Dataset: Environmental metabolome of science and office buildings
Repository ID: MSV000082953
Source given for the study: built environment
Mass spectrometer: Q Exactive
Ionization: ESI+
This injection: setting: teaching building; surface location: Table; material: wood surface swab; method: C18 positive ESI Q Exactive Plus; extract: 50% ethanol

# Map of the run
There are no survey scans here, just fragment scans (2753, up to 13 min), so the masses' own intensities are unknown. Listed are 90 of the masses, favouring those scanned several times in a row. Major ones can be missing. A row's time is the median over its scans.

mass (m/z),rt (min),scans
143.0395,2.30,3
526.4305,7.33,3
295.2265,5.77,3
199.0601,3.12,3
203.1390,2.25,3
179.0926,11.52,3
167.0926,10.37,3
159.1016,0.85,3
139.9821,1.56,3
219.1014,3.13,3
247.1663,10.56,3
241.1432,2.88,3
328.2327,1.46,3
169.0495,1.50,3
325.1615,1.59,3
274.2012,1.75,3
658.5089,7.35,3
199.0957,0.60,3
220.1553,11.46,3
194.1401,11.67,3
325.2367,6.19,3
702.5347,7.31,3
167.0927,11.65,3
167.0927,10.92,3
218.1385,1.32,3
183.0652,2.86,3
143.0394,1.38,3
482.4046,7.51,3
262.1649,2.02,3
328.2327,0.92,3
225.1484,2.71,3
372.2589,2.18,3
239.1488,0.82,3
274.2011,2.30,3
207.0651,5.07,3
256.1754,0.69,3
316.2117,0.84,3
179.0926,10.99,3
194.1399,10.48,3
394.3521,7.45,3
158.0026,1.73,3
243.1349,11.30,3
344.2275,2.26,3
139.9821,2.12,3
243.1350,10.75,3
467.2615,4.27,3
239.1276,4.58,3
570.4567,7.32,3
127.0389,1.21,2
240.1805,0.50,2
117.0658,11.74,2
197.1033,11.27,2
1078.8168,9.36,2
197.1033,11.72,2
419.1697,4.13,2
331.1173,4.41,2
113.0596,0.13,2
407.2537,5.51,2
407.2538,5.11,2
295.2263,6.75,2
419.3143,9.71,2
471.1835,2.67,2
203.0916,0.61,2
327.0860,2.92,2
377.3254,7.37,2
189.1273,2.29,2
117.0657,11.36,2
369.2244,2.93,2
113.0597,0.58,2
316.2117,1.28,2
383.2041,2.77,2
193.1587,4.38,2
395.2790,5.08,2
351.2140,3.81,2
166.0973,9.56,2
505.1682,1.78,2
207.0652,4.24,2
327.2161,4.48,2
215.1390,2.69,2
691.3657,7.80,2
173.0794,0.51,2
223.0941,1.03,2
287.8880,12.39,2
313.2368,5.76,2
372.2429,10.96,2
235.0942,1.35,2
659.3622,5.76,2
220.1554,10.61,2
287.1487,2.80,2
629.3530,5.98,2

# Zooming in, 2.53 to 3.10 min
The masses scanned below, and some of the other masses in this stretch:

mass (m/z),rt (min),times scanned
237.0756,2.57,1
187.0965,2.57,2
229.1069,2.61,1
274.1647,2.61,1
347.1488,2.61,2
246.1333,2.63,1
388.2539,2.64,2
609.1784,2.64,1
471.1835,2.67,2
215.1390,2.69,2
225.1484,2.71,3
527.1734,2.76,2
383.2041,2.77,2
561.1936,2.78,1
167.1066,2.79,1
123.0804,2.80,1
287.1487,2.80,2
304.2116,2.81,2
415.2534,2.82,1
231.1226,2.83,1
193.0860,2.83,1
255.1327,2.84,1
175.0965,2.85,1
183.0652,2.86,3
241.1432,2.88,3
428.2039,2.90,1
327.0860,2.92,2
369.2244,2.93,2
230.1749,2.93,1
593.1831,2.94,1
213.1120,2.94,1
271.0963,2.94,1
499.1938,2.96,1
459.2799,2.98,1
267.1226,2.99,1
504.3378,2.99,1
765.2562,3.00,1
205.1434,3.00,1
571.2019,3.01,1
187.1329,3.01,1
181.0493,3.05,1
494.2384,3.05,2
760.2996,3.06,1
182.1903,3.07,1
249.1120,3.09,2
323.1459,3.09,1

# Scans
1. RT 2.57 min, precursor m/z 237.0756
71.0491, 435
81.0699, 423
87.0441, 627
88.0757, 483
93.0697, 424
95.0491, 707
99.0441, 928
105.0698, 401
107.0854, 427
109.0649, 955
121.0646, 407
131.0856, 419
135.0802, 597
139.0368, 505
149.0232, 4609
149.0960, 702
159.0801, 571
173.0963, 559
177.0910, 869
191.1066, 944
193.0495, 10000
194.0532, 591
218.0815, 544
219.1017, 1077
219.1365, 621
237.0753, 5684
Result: C12H13O5+; most likely C12H12O5 as [M+H]+. No structure assigned.
Annotated peaks: 237.0753 = C12H13O5+ (precursor); 193.0495 = C10H9O4+ loss of C2H4O; 159.0801 = C11H11O+ loss of CH2O4; 149.0960 = C10H13O+ loss of C2O4; 149.0232 = C8H5O3+ loss of C4H8O2; 135.0802 = C9H11O+ loss of C3H2O4; 131.0856 = C10H11+ loss of C2H2O5; 121.0646 = C8H9O+ loss of C4H4O4; 109.0649 = C7H9O+ loss of C5H4O4; 107.0854 = C8H11+ loss of C4H2O5; 105.0698 = C8H9+ loss of C4H4O5; 99.0441 = C5H7O2+ loss of C7H6O3; 95.0491 = C6H7O+ loss of C6H6O4; 93.0697 = C7H9+ loss of C5H4O5; 87.0441 = C4H7O2+ loss of C8H6O3; 81.0699 = C6H9+ loss of C6H4O5; 71.0491 = C4H7O+ loss of C8H6O4

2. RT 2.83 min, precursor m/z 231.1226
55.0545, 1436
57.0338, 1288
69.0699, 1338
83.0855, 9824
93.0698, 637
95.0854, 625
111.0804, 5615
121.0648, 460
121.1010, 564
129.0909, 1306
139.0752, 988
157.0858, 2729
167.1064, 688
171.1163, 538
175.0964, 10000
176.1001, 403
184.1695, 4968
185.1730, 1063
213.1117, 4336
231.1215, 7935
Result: C11H19O5+; most likely C11H18O5 as [M+H]+. No structure assigned.
Annotated peaks: 231.1215 = C11H19O5+ (precursor); 213.1117 = C11H17O4+ loss of H2O; 175.0964 = C8H15O4+ loss of C3H4O; 167.1064 = C10H15O2+ loss of CH2O2 + H2O; 157.0858 = C8H13O3+ loss of C3H6O2; 139.0752 = C8H11O2+ loss of C3H8O3; 129.0909 = C7H13O2+ loss of C4H6O3; 121.1010 = C9H13+ loss of C2H6O5; 121.0648 = C8H9O+; 111.0804 = C7H11O+ loss of C4H8O4; 95.0854 = C7H11+ loss of C4H8O5; 93.0698 = C7H9+ loss of C4H10O5; 83.0855 = C6H11+ loss of C5H8O5; 69.0699 = C5H9+ loss of C6H10O5; 57.0338 = C3H5O+ loss of C8H14O4; 55.0545 = C4H7+ loss of C7H12O5
Possible structures for C11H18O5 [M+H]+ (probability): 8-(oxiran-2-ylmethoxy)-8-oxooctanoic acid, O=C(O)CCCCCCC(=O)OCC1CO1 0.23; other 0.77

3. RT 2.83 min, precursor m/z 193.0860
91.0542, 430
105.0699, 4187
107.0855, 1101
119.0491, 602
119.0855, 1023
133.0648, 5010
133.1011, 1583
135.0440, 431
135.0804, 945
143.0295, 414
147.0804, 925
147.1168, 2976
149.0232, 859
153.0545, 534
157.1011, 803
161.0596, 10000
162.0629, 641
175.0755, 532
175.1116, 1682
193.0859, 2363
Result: The ion is C11H13O3+.
Annotated peaks: 193.0859 = C11H13O3+ (precursor); 175.0755 = C11H11O2+ loss of H2O; 161.0596 = C10H9O2+ loss of CH4O; 153.0545 = C8H9O3+ loss of C3H4; 149.0232 = C8H5O3+ loss of C3H8; 147.0804 = C10H11O+ loss of CH2O2; 135.0804 = C9H11O+ loss of C2H2O2; 135.0440 = C8H7O2+ loss of C3H6O; 133.0648 = C9H9O+ loss of C2H4O2; 119.0855 = C9H11+ loss of C2H2O3; 119.0491 = C8H7O+ loss of C3H6O2; 107.0855 = C8H11+ loss of C3H2O3; 105.0699 = C8H9+ loss of C3H4O3; 91.0542 = C7H7+ loss of C4H6O3

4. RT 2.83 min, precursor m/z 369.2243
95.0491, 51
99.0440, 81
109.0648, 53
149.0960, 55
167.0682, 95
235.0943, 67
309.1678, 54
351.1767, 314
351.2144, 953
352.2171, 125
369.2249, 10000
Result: C18H34NaO6+; most likely C18H34O6 as [M+Na]+. No structure assigned.
Annotated peaks: 369.2249 = C18H34NaO6+ (precursor); 351.2144 = C18H32NaO5+ loss of H2O; 309.1678 = C15H26NaO5+ loss of C3H8O; 167.0682 = C7H12NaO3+; 149.0960 = C10H13O+; 109.0648 = C7H9O+; 99.0440 = C5H7O2+; 95.0491 = C6H7O+
Possible structures for C18H34O6 [M+Na]+ (probability): Phloionic acid, O=C(O)CCCCCCCC(O)C(O)CCCCCCCC(=O)O 0.14; 13-(2,3-dihydroxycyclopentyl)-6,7-dihydroxytridecanoic acid, O=C(O)CCCCC(O)C(O)CCCCCCC1CCC(O)C1O 0.03; other 0.83

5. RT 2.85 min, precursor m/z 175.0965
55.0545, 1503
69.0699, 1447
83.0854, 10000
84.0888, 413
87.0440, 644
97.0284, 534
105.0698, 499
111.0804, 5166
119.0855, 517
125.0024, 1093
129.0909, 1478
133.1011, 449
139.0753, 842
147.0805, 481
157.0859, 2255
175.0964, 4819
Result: The ion is C8H15O4+. Likely class: Fatty Acyls.
Annotated peaks: 175.0964 = C8H15O4+ (precursor); 157.0859 = C8H13O3+ loss of H2O; 139.0753 = C8H11O2+ loss of 2 H2O; 129.0909 = C7H13O2+ loss of CH2O2; 111.0804 = C7H11O+ loss of CH2O2 + H2O; 97.0284 = C5H5O2+; 87.0440 = C4H7O2+ loss of C4H8O2; 83.0854 = C6H11+ loss of C2H4O4; 69.0699 = C5H9+ loss of C3H6O4; 55.0545 = C4H7+ loss of C4H8O4

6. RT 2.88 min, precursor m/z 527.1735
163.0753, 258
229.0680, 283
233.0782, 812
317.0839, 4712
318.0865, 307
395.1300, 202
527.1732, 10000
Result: C22H32NaO13+; most likely C22H32O13 as [M+Na]+. No structure assigned.
Annotated peaks: 527.1732 = C22H32NaO13+ (precursor); 395.1300 = C17H24NaO9+ loss of C5H8O4; 317.0839 = C11H18NaO9+; 233.0782 = C11H14NaO4+; 229.0680 = C8H14NaO6+; 163.0753 = C10H11O2+
Possible structures for C22H32O13 [M+Na]+ (probability): COc1cc(C=CCO)cc(OC)c1OC1OC(COC2OCC(O)(CO)C2O)C(O)C(O)C1O 0.18; other 0.82

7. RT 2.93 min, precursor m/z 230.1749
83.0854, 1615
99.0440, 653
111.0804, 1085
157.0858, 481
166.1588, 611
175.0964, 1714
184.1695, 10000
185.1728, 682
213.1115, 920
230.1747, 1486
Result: C12H24NO3+; most likely C12H23NO3 as [M+H]+. No structure assigned. Likely class: Carboxylic acids and derivatives.
Annotated peaks: 230.1747 = C12H24NO3+ (precursor); 184.1695 = C11H22NO+ loss of CH2O2; 166.1588 = C11H20N+ loss of CH2O2 + H2O; 157.0858 = C8H13O3+ loss of C4H11N; 111.0804 = C7H11O+ loss of C5H13NO2; 99.0440 = C5H7O2+ loss of C7H17NO; 83.0854 = C6H11+ loss of C6H13NO3

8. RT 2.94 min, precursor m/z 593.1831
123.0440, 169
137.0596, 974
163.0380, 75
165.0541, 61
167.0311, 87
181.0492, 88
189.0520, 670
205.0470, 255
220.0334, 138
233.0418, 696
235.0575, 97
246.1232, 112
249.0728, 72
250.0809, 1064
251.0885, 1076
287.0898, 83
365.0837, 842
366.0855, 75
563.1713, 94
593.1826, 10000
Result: C26H34NaO14+; most likely C26H34O14 as [M+Na]+. No structure assigned.
Annotated peaks: 593.1826 = C26H34NaO14+ (precursor); 563.1713 = C25H32NaO13+ loss of CH2O; 365.0837 = C15H18NaO9+; 287.0898 = C14H16NaO5+; 251.0885 = C11H16NaO5+; 250.0809 = C11H15NaO5+•; 249.0728 = C11H14NaO5+; 246.1232 = C13H19NaO3+•; 235.0575 = C10H12NaO5+; 233.0418 = C10H10NaO5+; 220.0334 = C9H9NaO5+•; 205.0470 = C9H10NaO4+; 189.0520 = C9H10NaO3+; 181.0492 = C9H9O4+; 167.0311 = C6H8NaO4+; 165.0541 = C9H9O3+; 163.0380 = C9H7O3+; 137.0596 = C8H9O2+; 123.0440 = C7H7O2+
Possible structures for C26H34O14 [M+Na]+ (probability): COc1cc(C(=O)OCC2OC(Oc3c(OC)cc(CC(O)CO)cc3OC)C(O)C(O)C2O)cc(OC)c1O (in silico) 0.16; other 0.84

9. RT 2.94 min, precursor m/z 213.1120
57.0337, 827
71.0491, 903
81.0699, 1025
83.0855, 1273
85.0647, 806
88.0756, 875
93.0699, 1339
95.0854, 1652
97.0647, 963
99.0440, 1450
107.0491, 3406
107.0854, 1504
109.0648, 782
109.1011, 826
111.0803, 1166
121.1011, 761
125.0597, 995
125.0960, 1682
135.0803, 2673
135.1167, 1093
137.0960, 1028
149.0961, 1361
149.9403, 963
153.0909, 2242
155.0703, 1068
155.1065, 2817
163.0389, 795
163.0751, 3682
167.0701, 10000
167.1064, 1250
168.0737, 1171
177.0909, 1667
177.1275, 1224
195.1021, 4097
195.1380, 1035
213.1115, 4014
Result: The ion is C11H17O4+.
Annotated peaks: 213.1115 = C11H17O4+ (precursor); 195.1021 = C11H15O3+ loss of H2O; 177.0909 = C11H13O2+ loss of 2 H2O; 167.1064 = C10H15O2+ loss of CH2O2; 167.0701 = C9H11O3+ loss of C2H6O; 163.0751 = C10H11O2+; 155.1065 = C9H15O2+ loss of C2H2O2; 155.0703 = C8H11O3+ loss of C3H6O; 153.0909 = C9H13O2+ loss of C2H4O2; 149.0961 = C10H13O+ loss of CH2O2 + H2O; 137.0960 = C9H13O+ loss of C2H4O3; 135.1167 = C10H15+ loss of CH2O4; 135.0803 = C9H11O+ loss of C2H6O3; 125.0960 = C8H13O+ loss of C3H4O3; 125.0597 = C7H9O2+ loss of C4H8O2; 121.1011 = C9H13+ loss of C2H4O4; 111.0803 = C7H11O+ loss of C4H6O3; 109.1011 = C8H13+ loss of C3H4O4; 109.0648 = C7H9O+ loss of C4H8O3; 107.0854 = C8H11+ loss of C3H6O4; 107.0491 = C7H7O+ loss of C4H10O3; 99.0440 = C5H7O2+ loss of C6H10O2; 97.0647 = C6H9O+ loss of C5H8O3; 95.0854 = C7H11+ loss of C4H6O4; 93.0699 = C7H9+ loss of C4H8O4; 85.0647 = C5H9O+ loss of C6H8O3; 83.0855 = C6H11+ loss of C5H6O4; 81.0699 = C6H9+ loss of C5H8O4; 71.0491 = C4H7O+ loss of C7H10O3; 57.0337 = C3H5O+ loss of C8H12O3

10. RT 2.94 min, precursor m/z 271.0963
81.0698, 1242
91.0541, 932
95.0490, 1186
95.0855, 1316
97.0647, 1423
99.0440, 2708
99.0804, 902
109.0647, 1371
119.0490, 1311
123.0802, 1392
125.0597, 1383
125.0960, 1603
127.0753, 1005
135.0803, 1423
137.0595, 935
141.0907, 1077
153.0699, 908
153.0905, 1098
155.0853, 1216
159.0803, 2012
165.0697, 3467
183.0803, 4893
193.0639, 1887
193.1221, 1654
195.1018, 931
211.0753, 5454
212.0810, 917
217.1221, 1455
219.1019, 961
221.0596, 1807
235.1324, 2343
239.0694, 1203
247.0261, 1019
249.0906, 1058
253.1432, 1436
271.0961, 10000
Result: The ion is C16H15O4+.
Annotated peaks: 271.0961 = C16H15O4+ (precursor); 239.0694 = C15H11O3+ loss of CH4O; 221.0596 = C15H9O2+; 211.0753 = C14H11O2+ loss of C2H4O2; 193.0639 = C14H9O+ loss of C2H6O3; 183.0803 = C13H11O+ loss of C3H4O3; 165.0697 = C13H9+ loss of C3H6O4; 159.0803 = C11H11O+ loss of C5H4O3; 155.0853 = C12H11+ loss of C4H4O4; 153.0699 = C12H9+ loss of C4H6O4; 137.0595 = C8H9O2+ loss of C8H6O2; 135.0803 = C9H11O+ loss of C7H4O3; 125.0597 = C7H9O2+ loss of C9H6O2; 123.0802 = C8H11O+ loss of C8H4O3; 119.0490 = C8H7O+ loss of C8H8O3; 109.0647 = C7H9O+ loss of C9H6O3; 99.0440 = C5H7O2+ loss of C11H8O2; 97.0647 = C6H9O+ loss of C10H6O3; 95.0490 = C6H7O+ loss of C10H8O3; 91.0541 = C7H7+ loss of C9H8O4; 81.0698 = C6H9+ loss of C10H6O4

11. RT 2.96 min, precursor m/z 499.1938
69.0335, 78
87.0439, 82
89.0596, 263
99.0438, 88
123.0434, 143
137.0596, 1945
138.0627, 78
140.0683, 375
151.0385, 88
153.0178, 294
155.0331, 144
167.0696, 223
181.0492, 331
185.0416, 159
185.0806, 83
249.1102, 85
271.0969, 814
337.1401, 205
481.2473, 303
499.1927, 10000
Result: C25H32NaO9+; most likely C25H32O9 as [M+Na]+. No structure assigned.
Annotated peaks: 499.1927 = C25H32NaO9+ (precursor); 337.1401 = C19H22NaO4+ loss of C6H10O5; 271.0969 = C16H15O4+; 249.1102 = C12H18NaO4+; 185.0806 = C9H13O4+; 185.0416 = C6H10NaO5+; 181.0492 = C9H9O4+; 167.0696 = C9H11O3+; 155.0331 = C7H7O4+; 153.0178 = C7H5O4+; 151.0385 = C8H7O3+; 137.0596 = C8H9O2+; 123.0434 = C7H7O2+; 99.0438 = C5H7O2+; 89.0596 = C4H9O2+; 87.0439 = C4H7O2+; 69.0335 = C4H5O+

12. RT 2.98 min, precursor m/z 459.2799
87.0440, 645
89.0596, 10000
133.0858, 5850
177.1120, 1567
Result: [M+H]+ of C20H42O11: decaethylene glycol, OCCOCCOCCOCCOCCOCCOCCOCCOCCOCCO. Likely class: Organooxygen compounds.
Annotated peaks: 177.1120 = C8H17O4+ (*CCOCCOCCOCCO); 133.0858 = C6H13O3+ (*CCOCCOCCO); 89.0596 = C4H9O2+ (*CCOCCO); 87.0440 = C4H7O2+
Possible structures for C20H42O11 [M+H]+ (probability): decaethylene glycol, OCCOCCOCCOCCOCCOCCOCCOCCOCCOCCO 0.91; other 0.09

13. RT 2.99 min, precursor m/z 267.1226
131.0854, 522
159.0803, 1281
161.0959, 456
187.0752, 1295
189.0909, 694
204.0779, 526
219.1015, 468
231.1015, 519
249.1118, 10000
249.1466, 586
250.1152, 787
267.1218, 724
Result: C14H19O5+; most likely C14H18O5 as [M+H]+. No structure assigned.
Annotated peaks: 267.1218 = C14H19O5+ (precursor); 249.1118 = C14H17O4+ loss of H2O; 231.1015 = C14H15O3+ loss of 2 H2O; 219.1015 = C13H15O3+ loss of CH4O2; 189.0909 = C12H13O2+ loss of C2H6O3; 187.0752 = C12H11O2+; 161.0959 = C11H13O+ loss of C3H6O4; 159.0803 = C11H11O+ loss of C3H8O4; 131.0854 = C10H11+ loss of C4H8O5

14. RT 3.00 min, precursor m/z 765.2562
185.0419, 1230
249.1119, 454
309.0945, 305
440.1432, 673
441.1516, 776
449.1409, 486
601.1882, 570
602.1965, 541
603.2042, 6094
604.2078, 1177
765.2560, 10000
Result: Level 2: Eleutheroside E | C34H46O18 | [M+Na]+ | COc1cc(C2OCC3C(c4cc(OC)c(OC5OC(CO)C(O)C(O)C5O)c(OC)c4)OCC23)cc(OC)c1OC1OC(CO)C(O)C(O)C1O Stereochemistry is not determined.
Annotated peaks: 765.2560 = C34H46NaO18+ (precursor); 603.2042 = C28H36NaO13+ loss of C6H10O5; 601.1882 = C28H34NaO13+ loss of C6H12O5; 449.1409 = C20H26NaO10+; 441.1516 = C22H26NaO8+; 440.1432 = C22H25NaO8+•; 185.0419 = C6H10NaO5+

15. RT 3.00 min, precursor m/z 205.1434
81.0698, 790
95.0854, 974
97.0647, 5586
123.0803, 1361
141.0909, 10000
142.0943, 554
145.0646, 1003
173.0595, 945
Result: C10H21O4+; most likely C10H20O4 as [M+H]+. No structure assigned.
Annotated peaks: 141.0909 = C8H13O2+; 123.0803 = C8H11O+; 97.0647 = C6H9O+; 95.0854 = C7H11+; 81.0698 = C6H9+

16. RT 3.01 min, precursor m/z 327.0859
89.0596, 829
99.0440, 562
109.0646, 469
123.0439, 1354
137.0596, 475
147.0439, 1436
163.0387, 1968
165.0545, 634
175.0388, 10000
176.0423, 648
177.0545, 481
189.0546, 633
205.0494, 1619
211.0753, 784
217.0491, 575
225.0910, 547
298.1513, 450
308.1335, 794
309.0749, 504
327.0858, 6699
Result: The ion is C18H15O6+. Likely class: Flavonoids.
Annotated peaks: 327.0858 = C18H15O6+ (precursor); 309.0749 = C18H13O5+ loss of H2O; 225.0910 = C15H13O2+ loss of C3H2O4; 217.0491 = C12H9O4+ loss of C6H6O2; 211.0753 = C14H11O2+ loss of C4H4O4; 205.0494 = C11H9O4+ loss of C7H6O2; 189.0546 = C11H9O3+ loss of C7H6O3; 177.0545 = C10H9O3+ loss of C8H6O3; 175.0388 = C10H7O3+ loss of C8H8O3; 165.0545 = C9H9O3+ loss of C9H6O3; 163.0387 = C9H7O3+ loss of C9H8O3; 147.0439 = C9H7O2+ loss of C9H8O4; 137.0596 = C8H9O2+ loss of C10H6O4; 123.0439 = C7H7O2+; 109.0646 = C7H9O+; 99.0440 = C5H7O2+

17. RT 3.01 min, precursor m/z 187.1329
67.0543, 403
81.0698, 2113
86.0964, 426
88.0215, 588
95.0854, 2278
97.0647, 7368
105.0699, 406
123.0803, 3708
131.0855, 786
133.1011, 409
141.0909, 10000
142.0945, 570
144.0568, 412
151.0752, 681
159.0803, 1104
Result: Appears at about the same time as scan 15, and together they fit one molecule, C10H20O4, as [M+H]+ there and [M+H-H2O]+ here. The ion is then C10H19O3+.
Annotated peaks: 141.0909 = C8H13O2+ loss of C2H6O; 133.1011 = C10H13+ loss of 3 H2O; 123.0803 = C8H11O+; 105.0699 = C8H9+; 97.0647 = C6H9O+ loss of C4H10O2; 95.0854 = C7H11+ loss of C3H8O3; 81.0698 = C6H9+ loss of C4H10O3; 67.0543 = C5H7+ loss of C5H12O3
Possible structures for C10H18O3 [M+H]+ (probability): ethyl 3-(oxan-3-yl)propanoate, CCOC(=O)CCC1CCCOC1 0.09; ethyl 2-(2-methyloxan-4-yl)acetate, CCOC(=O)CC1CCOC(C)C1 0.04; other 0.87

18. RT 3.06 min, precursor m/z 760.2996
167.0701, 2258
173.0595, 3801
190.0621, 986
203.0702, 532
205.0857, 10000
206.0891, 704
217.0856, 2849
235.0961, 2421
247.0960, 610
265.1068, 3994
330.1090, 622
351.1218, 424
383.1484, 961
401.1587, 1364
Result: Appears at about the same time as scan 14, and the two masses fit one molecule, C34H46O18, as [M+Na]+ there and [M+NH4]+ here. Putatively Eleutheroside E (C34H46O18, [M+NH4]+): COc1cc(C2OCC3C(c4cc(OC)c(OC5OC(CO)C(O)C(O)C5O)c(OC)c4)OCC23)cc(OC)c1OC1OC(CO)C(O)C(O)C1O Stereochemistry is not determined.
Annotated peaks: 401.1587 = C22H25O7+; 383.1484 = C22H23O6+; 351.1218 = C21H19O5+; 265.1068 = C14H17O5+; 247.0960 = C14H15O4+; 235.0961 = C13H15O4+; 217.0856 = C13H13O3+; 205.0857 = C12H13O3+; 203.0702 = C12H11O3+; 173.0595 = C11H9O2+; 167.0701 = C9H11O3+

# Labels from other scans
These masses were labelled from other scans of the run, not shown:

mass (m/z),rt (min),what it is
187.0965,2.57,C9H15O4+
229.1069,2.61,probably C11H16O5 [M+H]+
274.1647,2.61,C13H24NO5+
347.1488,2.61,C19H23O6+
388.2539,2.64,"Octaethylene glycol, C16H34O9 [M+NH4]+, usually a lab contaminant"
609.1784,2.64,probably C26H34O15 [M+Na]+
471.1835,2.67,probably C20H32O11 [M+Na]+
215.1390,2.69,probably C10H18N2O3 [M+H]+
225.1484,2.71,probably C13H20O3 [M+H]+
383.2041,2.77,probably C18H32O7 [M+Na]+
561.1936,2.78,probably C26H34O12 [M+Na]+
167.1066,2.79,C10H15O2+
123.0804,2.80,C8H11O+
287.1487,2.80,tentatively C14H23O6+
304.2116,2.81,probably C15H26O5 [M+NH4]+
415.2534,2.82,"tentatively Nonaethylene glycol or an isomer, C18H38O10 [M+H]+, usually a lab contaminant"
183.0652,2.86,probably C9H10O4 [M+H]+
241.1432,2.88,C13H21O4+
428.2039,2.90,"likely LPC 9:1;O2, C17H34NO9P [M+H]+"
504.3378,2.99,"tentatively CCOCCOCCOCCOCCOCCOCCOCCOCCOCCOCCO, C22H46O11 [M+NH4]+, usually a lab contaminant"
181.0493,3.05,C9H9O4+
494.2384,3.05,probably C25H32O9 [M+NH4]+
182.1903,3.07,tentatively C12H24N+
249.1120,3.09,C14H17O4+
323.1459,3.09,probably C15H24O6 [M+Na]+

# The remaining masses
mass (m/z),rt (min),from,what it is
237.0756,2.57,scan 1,probably C12H12O5 [M+H]+
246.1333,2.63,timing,probably [M+NH4]+ of the molecule that gives 229.1069 (C11H16O5)
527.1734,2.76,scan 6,probably C22H32O13 [M+Na]+
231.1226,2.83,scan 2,probably C11H18O5 [M+H]+
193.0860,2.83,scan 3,C11H13O3+
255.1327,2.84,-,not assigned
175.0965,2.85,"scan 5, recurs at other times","C8H15O4+ (perhaps background, or a peak's tail)"
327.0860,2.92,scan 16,C18H15O6+
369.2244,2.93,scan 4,probably C18H34O6 [M+Na]+
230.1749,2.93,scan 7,probably C12H23NO3 [M+H]+
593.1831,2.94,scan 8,probably C26H34O14 [M+Na]+
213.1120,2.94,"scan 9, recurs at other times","C11H17O4+ (perhaps background, or a peak's tail)"
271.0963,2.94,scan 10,C16H15O4+
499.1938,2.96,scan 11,probably C25H32O9 [M+Na]+
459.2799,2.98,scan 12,"decaethylene glycol, C20H42O11 [M+H]+, usually a lab contaminant"
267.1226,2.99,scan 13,probably C14H18O5 [M+H]+
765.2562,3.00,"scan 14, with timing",probably [M+Na]+ of the molecule that gives 760.2996 (putatively Eleutheroside E or an isomer)
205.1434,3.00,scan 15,probably C10H20O4 [M+H]+
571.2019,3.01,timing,probably [M+H]+ of the molecule that gives 593.1831 (C26H34O14)
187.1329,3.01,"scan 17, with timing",probably [M+H-H2O]+ of the molecule that gives 205.1434 (C10H20O4)
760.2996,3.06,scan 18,"putatively Eleutheroside E or an isomer, C34H46O18 [M+NH4]+"

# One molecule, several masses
- At 2.61 min, 2 masses probably come from one molecule, C11H16O5: 229.1069 [M+H]+ and 246.1333 [M+NH4]+.
- At 2.94 min, 2 masses probably come from one molecule, C26H34O14: 593.1831 [M+Na]+ and 571.2019 [M+H]+.
- At 3.00 min, 2 masses probably come from one molecule, C10H20O4: 205.1434 [M+H]+ and 187.1329 [M+H-H2O]+.
- At 3.06 min, 2 masses probably come from one molecule, putatively Eleutheroside E or an isomer (C34H46O18): 760.2996 [M+NH4]+ and 765.2562 [M+Na]+.